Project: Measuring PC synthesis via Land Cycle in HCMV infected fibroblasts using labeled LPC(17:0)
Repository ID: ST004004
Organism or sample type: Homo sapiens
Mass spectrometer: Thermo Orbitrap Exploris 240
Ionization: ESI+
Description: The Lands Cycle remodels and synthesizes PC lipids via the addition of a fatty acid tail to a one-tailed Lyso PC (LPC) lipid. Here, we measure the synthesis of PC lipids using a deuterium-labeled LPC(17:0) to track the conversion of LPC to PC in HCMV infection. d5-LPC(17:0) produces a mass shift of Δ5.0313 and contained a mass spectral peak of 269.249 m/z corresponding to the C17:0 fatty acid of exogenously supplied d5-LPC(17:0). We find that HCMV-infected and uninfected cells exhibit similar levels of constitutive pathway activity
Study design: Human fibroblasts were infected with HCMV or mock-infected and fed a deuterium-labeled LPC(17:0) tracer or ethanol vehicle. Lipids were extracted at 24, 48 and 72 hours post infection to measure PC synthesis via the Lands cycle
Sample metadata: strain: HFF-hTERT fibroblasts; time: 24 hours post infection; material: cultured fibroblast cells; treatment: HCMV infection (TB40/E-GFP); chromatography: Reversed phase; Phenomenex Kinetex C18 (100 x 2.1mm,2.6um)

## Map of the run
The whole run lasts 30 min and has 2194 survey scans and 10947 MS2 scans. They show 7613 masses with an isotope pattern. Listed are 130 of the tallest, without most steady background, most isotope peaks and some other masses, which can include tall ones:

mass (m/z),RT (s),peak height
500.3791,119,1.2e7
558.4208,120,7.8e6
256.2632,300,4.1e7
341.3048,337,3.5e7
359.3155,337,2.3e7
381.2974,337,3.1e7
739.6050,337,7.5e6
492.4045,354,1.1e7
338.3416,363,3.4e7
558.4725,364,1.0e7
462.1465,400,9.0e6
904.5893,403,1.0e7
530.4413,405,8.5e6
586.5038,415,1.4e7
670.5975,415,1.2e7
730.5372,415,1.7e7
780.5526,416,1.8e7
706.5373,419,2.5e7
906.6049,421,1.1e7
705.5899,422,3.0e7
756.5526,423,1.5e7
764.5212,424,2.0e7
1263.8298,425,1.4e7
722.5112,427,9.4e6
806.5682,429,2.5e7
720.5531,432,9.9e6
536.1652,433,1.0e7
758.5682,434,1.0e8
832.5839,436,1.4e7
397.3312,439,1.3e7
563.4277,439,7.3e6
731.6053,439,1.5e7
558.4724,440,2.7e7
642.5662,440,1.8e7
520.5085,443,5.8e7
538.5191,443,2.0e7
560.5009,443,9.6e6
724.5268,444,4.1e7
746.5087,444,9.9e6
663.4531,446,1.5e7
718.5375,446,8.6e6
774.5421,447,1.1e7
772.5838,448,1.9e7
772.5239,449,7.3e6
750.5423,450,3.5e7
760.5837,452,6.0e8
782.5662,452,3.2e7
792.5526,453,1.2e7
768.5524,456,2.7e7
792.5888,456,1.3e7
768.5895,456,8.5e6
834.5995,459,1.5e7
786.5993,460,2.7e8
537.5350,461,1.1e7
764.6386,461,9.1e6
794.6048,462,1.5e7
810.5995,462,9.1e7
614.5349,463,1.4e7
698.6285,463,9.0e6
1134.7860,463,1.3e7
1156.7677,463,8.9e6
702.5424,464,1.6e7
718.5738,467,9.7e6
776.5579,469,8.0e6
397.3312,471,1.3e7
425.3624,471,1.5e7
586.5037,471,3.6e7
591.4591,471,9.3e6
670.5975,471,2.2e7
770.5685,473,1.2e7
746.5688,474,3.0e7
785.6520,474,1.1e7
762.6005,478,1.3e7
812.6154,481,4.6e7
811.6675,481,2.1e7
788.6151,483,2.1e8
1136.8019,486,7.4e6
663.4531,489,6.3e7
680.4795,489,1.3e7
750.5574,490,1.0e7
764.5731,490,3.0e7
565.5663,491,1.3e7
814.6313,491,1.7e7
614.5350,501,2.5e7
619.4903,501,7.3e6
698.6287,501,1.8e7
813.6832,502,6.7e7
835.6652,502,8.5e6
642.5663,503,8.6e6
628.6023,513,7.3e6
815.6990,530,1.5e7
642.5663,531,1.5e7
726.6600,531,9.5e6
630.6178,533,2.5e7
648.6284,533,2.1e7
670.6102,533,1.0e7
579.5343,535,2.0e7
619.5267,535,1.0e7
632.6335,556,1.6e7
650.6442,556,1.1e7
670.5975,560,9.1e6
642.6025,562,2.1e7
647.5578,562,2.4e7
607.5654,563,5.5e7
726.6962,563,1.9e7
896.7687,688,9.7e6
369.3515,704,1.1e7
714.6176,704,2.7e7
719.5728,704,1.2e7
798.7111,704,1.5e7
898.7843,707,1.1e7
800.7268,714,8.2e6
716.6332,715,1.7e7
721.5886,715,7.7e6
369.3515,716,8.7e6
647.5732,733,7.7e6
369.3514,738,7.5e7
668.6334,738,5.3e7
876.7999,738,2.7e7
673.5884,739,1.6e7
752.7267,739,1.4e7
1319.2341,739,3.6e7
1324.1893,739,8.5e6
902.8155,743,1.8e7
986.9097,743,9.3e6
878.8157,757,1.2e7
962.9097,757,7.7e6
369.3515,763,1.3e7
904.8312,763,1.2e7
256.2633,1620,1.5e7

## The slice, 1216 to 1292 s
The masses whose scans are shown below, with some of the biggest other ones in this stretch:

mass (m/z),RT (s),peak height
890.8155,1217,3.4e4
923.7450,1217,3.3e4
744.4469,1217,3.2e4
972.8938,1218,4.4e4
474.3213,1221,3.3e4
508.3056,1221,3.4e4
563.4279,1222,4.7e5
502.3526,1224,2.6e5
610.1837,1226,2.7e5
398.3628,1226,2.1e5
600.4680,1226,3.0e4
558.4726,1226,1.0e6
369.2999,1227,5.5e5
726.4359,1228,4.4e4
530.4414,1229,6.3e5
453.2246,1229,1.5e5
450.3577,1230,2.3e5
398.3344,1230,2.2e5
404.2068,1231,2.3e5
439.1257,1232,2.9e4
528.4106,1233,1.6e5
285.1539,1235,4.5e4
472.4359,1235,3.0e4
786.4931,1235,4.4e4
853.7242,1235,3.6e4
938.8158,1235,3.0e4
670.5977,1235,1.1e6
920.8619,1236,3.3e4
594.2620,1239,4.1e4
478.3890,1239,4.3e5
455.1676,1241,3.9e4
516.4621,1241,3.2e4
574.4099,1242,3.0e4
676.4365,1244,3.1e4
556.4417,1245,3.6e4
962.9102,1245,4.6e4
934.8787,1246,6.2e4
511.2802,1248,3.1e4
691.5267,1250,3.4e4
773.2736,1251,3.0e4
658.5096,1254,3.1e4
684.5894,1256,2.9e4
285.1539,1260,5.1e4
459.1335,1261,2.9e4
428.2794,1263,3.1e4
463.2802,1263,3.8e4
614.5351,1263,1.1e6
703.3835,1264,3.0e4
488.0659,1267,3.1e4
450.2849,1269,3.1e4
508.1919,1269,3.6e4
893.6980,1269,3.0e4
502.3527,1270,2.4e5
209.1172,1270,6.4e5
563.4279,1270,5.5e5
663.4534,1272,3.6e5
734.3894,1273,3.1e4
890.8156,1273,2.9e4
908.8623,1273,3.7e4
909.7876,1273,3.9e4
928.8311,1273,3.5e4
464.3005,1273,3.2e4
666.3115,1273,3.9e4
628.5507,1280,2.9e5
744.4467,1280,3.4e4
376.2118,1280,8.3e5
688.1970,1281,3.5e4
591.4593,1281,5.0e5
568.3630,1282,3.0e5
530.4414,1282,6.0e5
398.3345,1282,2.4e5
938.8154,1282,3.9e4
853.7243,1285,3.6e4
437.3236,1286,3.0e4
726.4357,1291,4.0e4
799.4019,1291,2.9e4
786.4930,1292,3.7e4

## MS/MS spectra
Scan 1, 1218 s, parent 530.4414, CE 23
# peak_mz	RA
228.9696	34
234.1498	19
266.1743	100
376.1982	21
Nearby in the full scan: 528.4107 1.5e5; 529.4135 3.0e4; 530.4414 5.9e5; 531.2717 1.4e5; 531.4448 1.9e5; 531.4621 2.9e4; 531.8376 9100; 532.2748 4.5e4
Ion formula C30H60NO6+; adduct and structure open. This scan alone may not settle the call. (p = 0.91).
Annotated peaks:
- 266.1743 = C15H24NO3+

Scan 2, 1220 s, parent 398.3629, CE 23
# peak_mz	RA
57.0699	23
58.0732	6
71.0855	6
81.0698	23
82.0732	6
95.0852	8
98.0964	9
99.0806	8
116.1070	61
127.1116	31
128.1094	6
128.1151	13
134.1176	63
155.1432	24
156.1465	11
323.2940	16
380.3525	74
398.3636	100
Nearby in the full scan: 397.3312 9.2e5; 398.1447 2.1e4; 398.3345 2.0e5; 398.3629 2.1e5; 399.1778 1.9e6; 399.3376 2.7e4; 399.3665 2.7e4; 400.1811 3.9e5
Tentatively the lipid FA 18:1 amide of diisopropanolamine (C24H47NO3, [M+H]+). (p = 0.58) The spectrum may be mixed.
Annotated peaks:
- 57.0699 = C4H9+
- 71.0855 = C5H11+
- 81.0698 = C6H9+
- 95.0852 = C7H11+
- 98.0964 = C6H12N+
- 99.0806 = C6H11O+
- 116.1070 = C6H14NO+
- 127.1116 = C8H15O+
- 134.1176 = C6H16NO2+
- 155.1432 = C10H19O+
- 323.2940 = C21H39O2+
- 380.3525 = C24H46NO2+
- 398.3636 = precursor

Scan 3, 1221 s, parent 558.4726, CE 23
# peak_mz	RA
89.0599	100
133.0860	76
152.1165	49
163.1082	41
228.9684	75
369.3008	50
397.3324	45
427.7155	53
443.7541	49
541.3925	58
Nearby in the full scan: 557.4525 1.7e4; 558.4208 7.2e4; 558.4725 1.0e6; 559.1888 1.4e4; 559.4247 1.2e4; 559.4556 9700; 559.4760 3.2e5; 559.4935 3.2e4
Best ion formula, uncertain: C32H64NO6+. This scan alone may not settle the call. Some main peaks are unassigned, so the spectrum may be mixed.

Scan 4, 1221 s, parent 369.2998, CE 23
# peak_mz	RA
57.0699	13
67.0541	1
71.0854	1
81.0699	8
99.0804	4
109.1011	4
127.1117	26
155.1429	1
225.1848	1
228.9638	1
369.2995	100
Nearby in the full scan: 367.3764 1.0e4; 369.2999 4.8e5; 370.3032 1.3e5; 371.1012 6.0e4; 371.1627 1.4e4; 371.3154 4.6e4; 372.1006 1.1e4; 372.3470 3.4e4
Ion formula C22H41O4+; adduct and structure open. (p = 1.00). Class: Fatty Acyls.
Annotated peaks:
- 57.0699 = C4H9+
- 67.0541 = C5H7+
- 71.0854 = C5H11+
- 81.0699 = C6H9+
- 99.0804 = C6H11O+
- 109.1011 = C8H13+
- 127.1117 = C8H15O+
- 225.1848 = C14H25O2+
- 369.2995 = precursor

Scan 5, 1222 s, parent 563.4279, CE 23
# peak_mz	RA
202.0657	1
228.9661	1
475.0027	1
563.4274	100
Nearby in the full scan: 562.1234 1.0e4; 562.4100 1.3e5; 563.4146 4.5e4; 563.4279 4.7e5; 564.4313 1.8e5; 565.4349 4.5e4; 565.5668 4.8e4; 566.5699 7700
Best ion formula, uncertain: C32H60NaO6+. This scan alone may not settle the call.

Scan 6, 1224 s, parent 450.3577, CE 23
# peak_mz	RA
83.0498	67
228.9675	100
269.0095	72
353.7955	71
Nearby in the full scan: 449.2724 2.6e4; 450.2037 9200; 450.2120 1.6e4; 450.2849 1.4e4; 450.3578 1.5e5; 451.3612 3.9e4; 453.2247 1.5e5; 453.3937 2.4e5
Best ion formula, uncertain: C27H48NO4+. This scan alone may not settle the call. Some main peaks are unassigned, so the spectrum may be mixed.

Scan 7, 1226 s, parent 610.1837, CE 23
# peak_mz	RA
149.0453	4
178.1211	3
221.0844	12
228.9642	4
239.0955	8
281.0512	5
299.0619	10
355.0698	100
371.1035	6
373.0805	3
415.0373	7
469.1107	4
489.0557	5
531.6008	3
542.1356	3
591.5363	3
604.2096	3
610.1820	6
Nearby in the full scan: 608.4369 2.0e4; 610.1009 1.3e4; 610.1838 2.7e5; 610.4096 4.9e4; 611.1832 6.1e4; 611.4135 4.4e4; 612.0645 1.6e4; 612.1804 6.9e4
Likely siloxane background ion. (p = 0.95)

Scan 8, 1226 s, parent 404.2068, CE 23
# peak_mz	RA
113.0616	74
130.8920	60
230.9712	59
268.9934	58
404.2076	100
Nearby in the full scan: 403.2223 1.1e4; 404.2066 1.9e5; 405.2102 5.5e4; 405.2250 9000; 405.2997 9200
Best ion formula, uncertain: C22H30NO6+. This scan alone may not settle the call. Some main peaks are unassigned, so the spectrum may be mixed.

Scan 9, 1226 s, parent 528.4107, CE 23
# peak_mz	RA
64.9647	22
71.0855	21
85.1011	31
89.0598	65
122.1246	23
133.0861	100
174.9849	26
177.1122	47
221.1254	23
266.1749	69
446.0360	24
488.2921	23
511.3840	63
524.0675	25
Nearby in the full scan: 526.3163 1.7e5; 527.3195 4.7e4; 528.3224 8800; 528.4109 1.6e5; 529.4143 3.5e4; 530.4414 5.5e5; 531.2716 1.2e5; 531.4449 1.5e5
Best ion formula, uncertain: C26H58NO9+. (p = 0.51).
Annotated peaks:
- 71.0855 = C5H11+
- 85.1011 = C6H13+
- 89.0598 = C4H9O2+
- 133.0861 = C6H13O3+
- 177.1122 = C8H17O4+
- 266.1749 = C15H24NO3+
- 511.3840 = C26H55O9+

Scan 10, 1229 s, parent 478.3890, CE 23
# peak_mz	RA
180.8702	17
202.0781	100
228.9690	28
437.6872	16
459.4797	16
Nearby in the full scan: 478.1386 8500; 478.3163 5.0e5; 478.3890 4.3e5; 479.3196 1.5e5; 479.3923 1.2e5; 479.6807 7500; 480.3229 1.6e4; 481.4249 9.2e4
Best ion formula, uncertain: C29H52NO4+. The spectrum may be mixed.

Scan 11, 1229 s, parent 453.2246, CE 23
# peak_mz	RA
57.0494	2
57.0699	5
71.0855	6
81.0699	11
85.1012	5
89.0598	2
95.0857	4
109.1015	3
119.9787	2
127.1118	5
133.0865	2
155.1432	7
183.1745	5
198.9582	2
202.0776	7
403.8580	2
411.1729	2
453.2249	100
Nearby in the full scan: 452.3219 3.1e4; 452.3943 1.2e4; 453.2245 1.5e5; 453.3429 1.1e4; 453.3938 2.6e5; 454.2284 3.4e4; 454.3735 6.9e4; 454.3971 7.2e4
Best ion formula, uncertain: C25H34NaO6+. This scan alone may not settle the call. (p = 0.78) The spectrum may be mixed.
Candidates for C25H34O6 [M+Na]+, with the chance of each:
- Budesonide, CCCC1OC2CC3C4CCC5=CC(=O)C=CC5(C)C4C(O)CC3(C)C2(C(=O)CO)O1 (0.16)
- not listed (0.84)
Annotated peaks:
- 57.0699 = C4H9+
- 71.0855 = C5H11+
- 81.0699 = C6H9+
- 85.1012 = C6H13+
- 95.0857 = C7H11+
- 109.1015 = C8H13+
- 127.1118 = C8H15O+
- 155.1432 = C10H19O+
- 183.1745 = C12H23O+
- 202.0776 = C16H10+•
- 453.2249 = precursor

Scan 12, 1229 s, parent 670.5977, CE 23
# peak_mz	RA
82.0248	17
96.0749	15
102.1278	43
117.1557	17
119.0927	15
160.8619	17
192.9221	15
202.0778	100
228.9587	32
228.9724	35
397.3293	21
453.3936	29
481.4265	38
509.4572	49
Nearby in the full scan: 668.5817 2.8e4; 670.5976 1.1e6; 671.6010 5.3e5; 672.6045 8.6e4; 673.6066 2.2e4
Ion formula C40H80NO6+; adduct and structure open.

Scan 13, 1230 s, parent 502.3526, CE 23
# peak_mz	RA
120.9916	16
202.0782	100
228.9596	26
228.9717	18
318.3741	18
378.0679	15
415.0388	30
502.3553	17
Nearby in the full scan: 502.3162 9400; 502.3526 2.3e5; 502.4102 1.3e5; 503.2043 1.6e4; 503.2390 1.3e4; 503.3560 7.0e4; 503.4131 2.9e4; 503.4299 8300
Likely siloxane background ion. This scan alone may not settle the call. (p = 0.93)

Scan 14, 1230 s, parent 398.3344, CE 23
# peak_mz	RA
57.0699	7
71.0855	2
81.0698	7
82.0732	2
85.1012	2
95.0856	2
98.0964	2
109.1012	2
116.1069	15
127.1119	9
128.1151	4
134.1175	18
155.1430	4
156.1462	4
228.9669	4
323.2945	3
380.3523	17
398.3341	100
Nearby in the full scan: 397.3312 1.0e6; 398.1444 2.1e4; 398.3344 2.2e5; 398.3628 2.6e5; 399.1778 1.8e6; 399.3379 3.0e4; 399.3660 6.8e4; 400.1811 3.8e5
Ion formula C24H45O4+; adduct and structure open. What was isolated is the M+1 isotope of that ion. The spectrum may be mixed.

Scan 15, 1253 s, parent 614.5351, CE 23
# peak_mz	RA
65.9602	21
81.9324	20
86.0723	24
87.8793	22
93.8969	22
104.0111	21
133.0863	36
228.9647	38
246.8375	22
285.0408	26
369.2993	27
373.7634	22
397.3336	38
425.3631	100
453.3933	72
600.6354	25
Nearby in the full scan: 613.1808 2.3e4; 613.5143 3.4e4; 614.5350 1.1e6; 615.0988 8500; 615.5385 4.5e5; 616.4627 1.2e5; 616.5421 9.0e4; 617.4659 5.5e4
C36H72NO6+; most likely C36H68O6 as [M+NH4]+. No structure assigned. (p = 1.00). Class: Glycerolipids.
Annotated peaks:
- 369.2993 = C22H41O4+
- 425.3631 = C26H49O4+
- 453.3933 = C28H53O4+

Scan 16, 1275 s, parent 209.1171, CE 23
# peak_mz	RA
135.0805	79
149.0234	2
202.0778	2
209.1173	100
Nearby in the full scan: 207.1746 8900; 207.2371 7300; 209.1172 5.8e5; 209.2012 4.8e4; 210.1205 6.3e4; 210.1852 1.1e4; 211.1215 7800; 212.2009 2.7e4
C12H17O3+; most likely C12H16O3 as [M+H]+. No structure assigned. (p = 0.80).
Annotated peaks:
- 135.0805 = C9H11O+
- 209.1173 = precursor

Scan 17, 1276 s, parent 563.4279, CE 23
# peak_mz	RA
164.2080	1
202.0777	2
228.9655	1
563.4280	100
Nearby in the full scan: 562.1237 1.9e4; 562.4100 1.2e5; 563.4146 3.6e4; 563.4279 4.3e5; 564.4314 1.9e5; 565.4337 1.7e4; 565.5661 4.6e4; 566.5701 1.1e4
Ion formula C32H60NaO6+; adduct and structure open. This scan alone may not settle the call.

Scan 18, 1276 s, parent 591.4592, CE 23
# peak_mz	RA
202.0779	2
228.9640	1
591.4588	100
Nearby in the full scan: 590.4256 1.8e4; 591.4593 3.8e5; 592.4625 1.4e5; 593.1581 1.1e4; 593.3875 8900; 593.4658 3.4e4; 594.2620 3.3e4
Best ion formula, uncertain: C34H64NaO6+. This scan alone may not settle the call.

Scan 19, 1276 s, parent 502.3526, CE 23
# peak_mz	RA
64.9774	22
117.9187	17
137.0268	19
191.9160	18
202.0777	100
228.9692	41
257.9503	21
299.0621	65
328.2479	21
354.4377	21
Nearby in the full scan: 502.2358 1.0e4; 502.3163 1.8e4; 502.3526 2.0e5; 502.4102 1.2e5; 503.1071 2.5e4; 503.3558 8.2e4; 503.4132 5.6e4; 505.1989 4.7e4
Likely siloxane background ion. This scan alone may not settle the call. (p = 0.93)

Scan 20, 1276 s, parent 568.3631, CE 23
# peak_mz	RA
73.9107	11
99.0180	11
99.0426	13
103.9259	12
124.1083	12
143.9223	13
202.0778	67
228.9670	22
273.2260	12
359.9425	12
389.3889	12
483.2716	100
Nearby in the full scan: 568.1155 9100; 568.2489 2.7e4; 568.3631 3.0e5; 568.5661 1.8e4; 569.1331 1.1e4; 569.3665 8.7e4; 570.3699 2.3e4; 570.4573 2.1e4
Best ion formula, uncertain: C34H50NO6+. This scan alone may not settle the call.

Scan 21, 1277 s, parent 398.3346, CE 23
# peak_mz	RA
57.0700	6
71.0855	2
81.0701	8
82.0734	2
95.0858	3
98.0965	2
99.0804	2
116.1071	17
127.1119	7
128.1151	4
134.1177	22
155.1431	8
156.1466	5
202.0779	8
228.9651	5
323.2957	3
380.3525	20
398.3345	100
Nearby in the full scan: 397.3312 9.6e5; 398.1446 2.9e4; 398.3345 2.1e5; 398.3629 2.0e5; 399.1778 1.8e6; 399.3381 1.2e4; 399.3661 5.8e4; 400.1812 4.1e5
Ion formula C24H45O4+; adduct and structure open. What was isolated is the M+1 isotope of that ion. The spectrum may be mixed.

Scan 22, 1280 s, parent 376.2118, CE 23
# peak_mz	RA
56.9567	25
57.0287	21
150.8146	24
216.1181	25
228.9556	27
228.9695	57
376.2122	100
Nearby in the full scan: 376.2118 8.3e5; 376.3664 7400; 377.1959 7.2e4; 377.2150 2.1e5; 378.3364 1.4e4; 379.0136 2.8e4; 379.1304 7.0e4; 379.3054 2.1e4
Best ion formula, uncertain: C21H30NO5+. This scan alone may not settle the call. Some main peaks are unassigned, so the spectrum may be mixed.

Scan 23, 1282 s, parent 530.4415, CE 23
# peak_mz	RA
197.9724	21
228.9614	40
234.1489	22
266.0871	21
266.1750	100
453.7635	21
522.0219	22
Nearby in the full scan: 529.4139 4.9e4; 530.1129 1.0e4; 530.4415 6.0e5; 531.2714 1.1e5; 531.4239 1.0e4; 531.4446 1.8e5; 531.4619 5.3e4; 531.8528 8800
Ion formula C30H60NO6+; adduct and structure open. This scan alone may not settle the call.

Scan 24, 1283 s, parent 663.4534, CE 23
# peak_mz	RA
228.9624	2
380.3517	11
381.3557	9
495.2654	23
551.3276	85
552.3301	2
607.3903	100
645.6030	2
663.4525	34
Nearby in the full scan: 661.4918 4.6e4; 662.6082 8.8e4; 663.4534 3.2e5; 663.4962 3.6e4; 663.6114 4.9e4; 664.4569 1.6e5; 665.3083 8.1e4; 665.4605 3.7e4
Likely Tris(2,4-di-tert-butylphenyl)phosphate, CC(C)(C)c1ccc(OP(=O)(Oc2ccc(C(C)(C)C)cc2C(C)(C)C)Oc2ccc(C(C)(C)C)cc2C(C)(C)C)c(C(C)(C)C)c1 (C42H63O4P, [M+H]+). (p = 0.78). Class: Organic phosphoric acids and derivatives.
Candidates for C42H63O4P [M+H]+, with the chance of each:
- Tris(2,4-di-tert-butylphenyl)phosphate, CC(C)(C)c1ccc(OP(=O)(Oc2ccc(C(C)(C)C)cc2C(C)(C)C)Oc2ccc(C(C)(C)C)cc2C(C)(C)C)c(C(C)(C)C)c1 (0.78)
- not listed (0.22)
Annotated peaks:
- 495.2654 = C30H40O4P+
- 551.3276 = C34H48O4P+
- 607.3903 = C38H56O4P+
- 663.4525 = precursor

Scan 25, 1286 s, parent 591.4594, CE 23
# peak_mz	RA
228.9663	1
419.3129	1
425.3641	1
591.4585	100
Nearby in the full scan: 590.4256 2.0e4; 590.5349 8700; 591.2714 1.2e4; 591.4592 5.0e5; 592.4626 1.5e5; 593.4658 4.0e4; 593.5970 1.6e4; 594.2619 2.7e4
Best ion formula, uncertain: C34H64NaO6+.

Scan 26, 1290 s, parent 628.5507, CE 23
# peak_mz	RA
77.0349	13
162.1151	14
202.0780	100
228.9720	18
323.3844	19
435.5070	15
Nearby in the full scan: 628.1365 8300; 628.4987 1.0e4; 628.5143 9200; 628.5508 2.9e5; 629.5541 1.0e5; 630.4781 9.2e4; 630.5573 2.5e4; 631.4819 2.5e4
Best ion formula, uncertain: C37H74NO6+. This scan alone may not settle the call.

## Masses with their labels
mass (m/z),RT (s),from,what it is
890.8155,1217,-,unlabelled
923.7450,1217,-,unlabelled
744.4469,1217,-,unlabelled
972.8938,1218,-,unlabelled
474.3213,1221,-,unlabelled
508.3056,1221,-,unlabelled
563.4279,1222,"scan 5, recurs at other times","tentatively C32H60NaO6+ (perhaps background, or a peak's tail)"
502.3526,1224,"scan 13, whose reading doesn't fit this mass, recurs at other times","unlabelled (perhaps background, or a peak's tail)"
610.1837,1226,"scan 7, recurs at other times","probably a siloxane background ion (perhaps background, or a peak's tail)"
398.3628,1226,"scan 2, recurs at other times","tentatively FA 18:1 amide of diisopropanolamine, C24H47NO3 [M+H]+ (the spectrum may be mixed), usually a lab contaminant (perhaps background, or a peak's tail)"
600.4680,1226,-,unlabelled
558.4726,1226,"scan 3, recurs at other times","tentatively C32H64NO6+ (the spectrum may be mixed) (perhaps background, or a peak's tail)"
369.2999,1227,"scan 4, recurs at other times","C22H41O4+ (perhaps background, or a peak's tail)"
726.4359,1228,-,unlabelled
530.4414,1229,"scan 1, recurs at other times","probably C30H60NO6+ (perhaps background, or a peak's tail)"
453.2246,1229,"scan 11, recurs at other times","tentatively C25H34NaO6+ (the spectrum may be mixed) (perhaps background, or a peak's tail)"
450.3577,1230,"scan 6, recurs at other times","tentatively C27H48NO4+ (the spectrum may be mixed) (perhaps background, or a peak's tail)"
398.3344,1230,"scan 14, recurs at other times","perhaps an isotope peak of C24H45O4+ (perhaps background, or a peak's tail)"
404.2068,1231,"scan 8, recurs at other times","tentatively C22H30NO6+ (the spectrum may be mixed) (perhaps background, or a peak's tail)"
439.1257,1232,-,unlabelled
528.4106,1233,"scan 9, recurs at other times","tentatively C26H58NO9+ (perhaps background, or a peak's tail)"
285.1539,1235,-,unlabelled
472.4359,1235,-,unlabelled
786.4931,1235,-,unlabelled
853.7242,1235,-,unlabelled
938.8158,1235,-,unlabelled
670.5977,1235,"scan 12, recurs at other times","probably C40H80NO6+ (perhaps background, or a peak's tail)"
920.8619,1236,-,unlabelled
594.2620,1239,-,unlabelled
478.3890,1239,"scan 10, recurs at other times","tentatively C29H52NO4+ (the spectrum may be mixed) (perhaps background, or a peak's tail)"
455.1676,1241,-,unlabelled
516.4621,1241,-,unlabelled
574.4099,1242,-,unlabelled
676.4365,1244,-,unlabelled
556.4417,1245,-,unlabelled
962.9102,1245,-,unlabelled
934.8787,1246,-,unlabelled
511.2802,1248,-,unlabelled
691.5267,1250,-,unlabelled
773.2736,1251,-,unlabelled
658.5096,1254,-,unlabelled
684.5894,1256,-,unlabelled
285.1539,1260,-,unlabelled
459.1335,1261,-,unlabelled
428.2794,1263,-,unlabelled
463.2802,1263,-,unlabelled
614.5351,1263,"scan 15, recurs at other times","probably C36H68O6 [M+NH4]+ (perhaps background, or a peak's tail)"
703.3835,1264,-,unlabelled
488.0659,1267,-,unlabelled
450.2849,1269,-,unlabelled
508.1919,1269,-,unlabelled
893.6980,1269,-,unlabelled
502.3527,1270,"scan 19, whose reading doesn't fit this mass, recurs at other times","unlabelled (perhaps background, or a peak's tail)"
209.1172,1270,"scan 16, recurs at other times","probably C12H16O3 [M+H]+ (perhaps background, or a peak's tail)"
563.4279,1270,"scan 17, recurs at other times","probably C32H60NaO6+ (perhaps background, or a peak's tail)"
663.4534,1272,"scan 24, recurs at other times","likely Tris(2,4-di-tert-butylphenyl)phosphate, C42H63O4P [M+H]+, usually a lab contaminant (perhaps background, or a peak's tail)"
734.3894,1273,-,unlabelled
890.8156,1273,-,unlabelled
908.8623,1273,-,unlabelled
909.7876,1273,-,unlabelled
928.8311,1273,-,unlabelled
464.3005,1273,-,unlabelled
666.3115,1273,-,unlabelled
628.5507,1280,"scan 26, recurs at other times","tentatively C37H74NO6+ (perhaps background, or a peak's tail)"
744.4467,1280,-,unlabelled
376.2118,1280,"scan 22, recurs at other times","tentatively C21H30NO5+ (the spectrum may be mixed) (perhaps background, or a peak's tail)"
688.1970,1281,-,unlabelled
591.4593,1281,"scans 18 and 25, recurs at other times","tentatively C34H64NaO6+ (perhaps background, or a peak's tail)"
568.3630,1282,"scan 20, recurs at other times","tentatively C34H50NO6+ (perhaps background, or a peak's tail)"
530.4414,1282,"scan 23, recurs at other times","probably C30H60NO6+ (perhaps background, or a peak's tail)"
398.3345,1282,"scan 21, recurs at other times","perhaps an isotope peak of C24H45O4+ (perhaps background, or a peak's tail)"
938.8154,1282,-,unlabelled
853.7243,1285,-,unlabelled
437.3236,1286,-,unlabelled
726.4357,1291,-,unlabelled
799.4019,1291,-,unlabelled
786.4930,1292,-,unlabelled